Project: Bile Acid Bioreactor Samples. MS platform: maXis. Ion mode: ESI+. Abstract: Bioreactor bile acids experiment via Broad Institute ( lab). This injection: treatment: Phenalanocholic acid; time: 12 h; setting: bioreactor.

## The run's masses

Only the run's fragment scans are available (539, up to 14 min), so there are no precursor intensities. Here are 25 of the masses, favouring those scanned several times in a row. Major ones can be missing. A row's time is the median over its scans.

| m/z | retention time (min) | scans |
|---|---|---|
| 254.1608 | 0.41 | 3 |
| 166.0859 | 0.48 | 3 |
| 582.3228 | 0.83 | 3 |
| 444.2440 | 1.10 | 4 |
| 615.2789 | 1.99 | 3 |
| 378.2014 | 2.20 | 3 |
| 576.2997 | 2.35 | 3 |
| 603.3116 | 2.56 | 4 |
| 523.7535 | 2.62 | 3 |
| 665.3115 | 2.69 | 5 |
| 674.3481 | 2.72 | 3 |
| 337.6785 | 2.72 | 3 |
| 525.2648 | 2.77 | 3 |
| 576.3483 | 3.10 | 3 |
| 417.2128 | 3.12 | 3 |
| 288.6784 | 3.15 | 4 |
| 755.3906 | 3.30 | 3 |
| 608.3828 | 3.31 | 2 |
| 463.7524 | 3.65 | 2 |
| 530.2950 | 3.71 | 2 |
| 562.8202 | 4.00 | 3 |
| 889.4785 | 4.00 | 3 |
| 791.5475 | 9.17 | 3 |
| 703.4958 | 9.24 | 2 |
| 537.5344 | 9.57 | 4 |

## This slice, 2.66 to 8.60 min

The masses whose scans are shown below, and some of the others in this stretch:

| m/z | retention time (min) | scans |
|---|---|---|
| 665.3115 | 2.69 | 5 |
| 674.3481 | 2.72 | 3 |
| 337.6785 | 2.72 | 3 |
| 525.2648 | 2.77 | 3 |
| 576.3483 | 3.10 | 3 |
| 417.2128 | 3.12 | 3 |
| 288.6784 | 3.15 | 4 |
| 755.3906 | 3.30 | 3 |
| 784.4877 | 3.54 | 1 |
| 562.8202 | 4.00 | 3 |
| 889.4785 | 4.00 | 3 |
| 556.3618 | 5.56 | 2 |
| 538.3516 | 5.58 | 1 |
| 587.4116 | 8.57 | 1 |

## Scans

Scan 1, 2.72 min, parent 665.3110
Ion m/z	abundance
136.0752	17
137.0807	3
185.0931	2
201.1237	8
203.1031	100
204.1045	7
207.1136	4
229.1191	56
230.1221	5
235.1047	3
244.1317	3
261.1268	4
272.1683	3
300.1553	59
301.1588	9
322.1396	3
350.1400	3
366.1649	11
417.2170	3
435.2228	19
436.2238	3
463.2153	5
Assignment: Likely formula C30H44N6O11 ([M+H]+, ion C30H45N6O11+). (p = 0.96).
Peak assignments:
- 136.0752 = C8H10NO+
- 201.1237 = C9H17N2O3+
- 207.1136 = C11H15N2O2+
- 300.1553 = C13H22N3O5+
Ranked candidates for C30H44N6O11 [M+H]+:
- CC(C)CC(N)C(=O)NC(CC(=O)O)C(=O)NC(C)C(=O)NC(Cc1ccc(O)cc1)C(=O)N1CCCC1C(=O)NC(CO)C(=O)O (in silico), p=17%
- none of these, p=83%

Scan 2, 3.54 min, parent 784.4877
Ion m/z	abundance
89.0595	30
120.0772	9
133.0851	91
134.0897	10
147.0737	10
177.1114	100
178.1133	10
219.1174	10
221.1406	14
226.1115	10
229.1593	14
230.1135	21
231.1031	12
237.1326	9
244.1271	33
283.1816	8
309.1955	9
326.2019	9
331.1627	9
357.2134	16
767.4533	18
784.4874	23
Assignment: [M+NH4]+ of C34H70O18: HO-PEG17-OH, OCCOCCOCCOCCOCCOCCOCCOCCOCCOCCOCCOCCOCCOCCOCCOCCOCCO. (p = 1.00).
Peak assignments:
- 89.0595 = C4H9O2+
- 133.0851 = C6H13O3+
- 177.1114 = C8H17O4+
- 219.1174 = C17H15+
- 229.1593 = C16H21O+
- 231.1031 = C14H15O3+
- 237.1326 = C10H21O6+
- 357.2134 = C15H33O9+
- 784.4874 = precursor
Ranked candidates for C34H70O18 [M+NH4]+:
- HO-PEG17-OH, OCCOCCOCCOCCOCCOCCOCCOCCOCCOCCOCCOCCOCCOCCOCCOCCOCCO, p=100%
- none of these, p=0%

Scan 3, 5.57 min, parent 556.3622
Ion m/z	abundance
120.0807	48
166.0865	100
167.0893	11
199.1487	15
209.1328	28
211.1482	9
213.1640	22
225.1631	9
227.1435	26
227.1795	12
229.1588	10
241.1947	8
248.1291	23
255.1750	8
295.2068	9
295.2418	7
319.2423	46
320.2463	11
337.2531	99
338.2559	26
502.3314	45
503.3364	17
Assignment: [M+H]+, C33H49NO6, CC(CCC(=O)NC(Cc1ccccc1)C(=O)O)C1CCC2C3C(O)CC4CC(O)CCC4(C)C3CC(O)C12C, Phe-CA [level 2].
Peak assignments:
- 120.0807 = C8H10N+ phenylalanine immonium
- 166.0865 = C9H12NO2+
- 199.1487 = C15H19+
- 209.1328 = C16H17+
- 211.1482 = C16H19+
- 213.1640 = C16H21+
- 225.1631 = C17H21+
- 227.1435 = C16H19O+
- 227.1795 = C17H23+
- 229.1588 = C16H21O+
- 241.1947 = C18H25+
- 248.1291 = C14H18NO3+
- 255.1750 = C18H23O+
- 295.2068 = C21H27O+
- 295.2418 = C22H31+
- 319.2423 = C24H31+
- 337.2531 = C24H33O+
- 502.3314 = C33H44NO3+ (loss of 3 H2O)

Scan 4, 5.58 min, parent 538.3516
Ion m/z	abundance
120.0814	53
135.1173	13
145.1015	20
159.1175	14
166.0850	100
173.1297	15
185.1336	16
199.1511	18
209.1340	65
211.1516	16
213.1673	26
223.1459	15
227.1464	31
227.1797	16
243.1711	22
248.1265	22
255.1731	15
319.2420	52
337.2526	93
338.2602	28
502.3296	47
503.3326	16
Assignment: Appears at about the same time as scan 3, and together they fit one molecule, C33H49NO6, as [M+H]+ there and [M+H-H2O]+ here. The ion is then C33H48NO5+.
Peak assignments:
- 120.0814 = C8H10N+
- 135.1173 = C10H15+
- 145.1015 = C11H13+
- 159.1175 = C12H15+
- 166.0850 = C9H12NO2+
- 185.1336 = C14H17+
- 209.1340 = C16H17+
- 223.1459 = C17H19+
- 227.1797 = C17H23+
- 248.1265 = C14H18NO3+
- 255.1731 = C18H23O+
- 319.2420 = C24H31+
- 337.2526 = C24H33O+
- 502.3296 = C33H44NO3+ (loss of 2 H2O)

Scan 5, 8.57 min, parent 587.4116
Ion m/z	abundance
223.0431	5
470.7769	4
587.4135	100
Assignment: Likely formula C30H60O9 ([M+Na]+, ion C30H60NaO9+). Another ion of the same compound would help confirm this. (p = 0.93)

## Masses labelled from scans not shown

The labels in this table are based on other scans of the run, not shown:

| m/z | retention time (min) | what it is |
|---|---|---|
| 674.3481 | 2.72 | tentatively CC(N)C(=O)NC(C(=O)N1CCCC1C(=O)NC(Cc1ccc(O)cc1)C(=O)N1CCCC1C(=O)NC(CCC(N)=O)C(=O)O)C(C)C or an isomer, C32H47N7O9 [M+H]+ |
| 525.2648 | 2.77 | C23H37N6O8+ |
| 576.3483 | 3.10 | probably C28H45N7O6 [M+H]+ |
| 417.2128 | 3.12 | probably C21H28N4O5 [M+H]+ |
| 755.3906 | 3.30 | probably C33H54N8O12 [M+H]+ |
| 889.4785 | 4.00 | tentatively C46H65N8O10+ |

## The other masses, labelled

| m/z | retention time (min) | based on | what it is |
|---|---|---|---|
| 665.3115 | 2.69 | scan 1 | probably C30H44N6O11 [M+H]+ |
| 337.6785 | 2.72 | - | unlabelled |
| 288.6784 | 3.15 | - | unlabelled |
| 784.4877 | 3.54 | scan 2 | HO-PEG17-OH, C34H70O18 [M+NH4]+, usually a lab contaminant |
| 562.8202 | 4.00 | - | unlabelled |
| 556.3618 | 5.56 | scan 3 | putatively Phe-CA, C33H49NO6 [M+H]+ |
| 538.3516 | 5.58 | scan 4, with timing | probably [M+H-H2O]+ of the molecule that gives 556.3618 (putatively Phe-CA) |
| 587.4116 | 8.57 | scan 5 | probably C30H60O9 [M+Na]+ |

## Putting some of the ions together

- At 5.56 min, 2 masses probably come from one molecule, putatively Phe-CA (C33H49NO6): 556.3618 [M+H]+ and 538.3516 [M+H-H2O]+.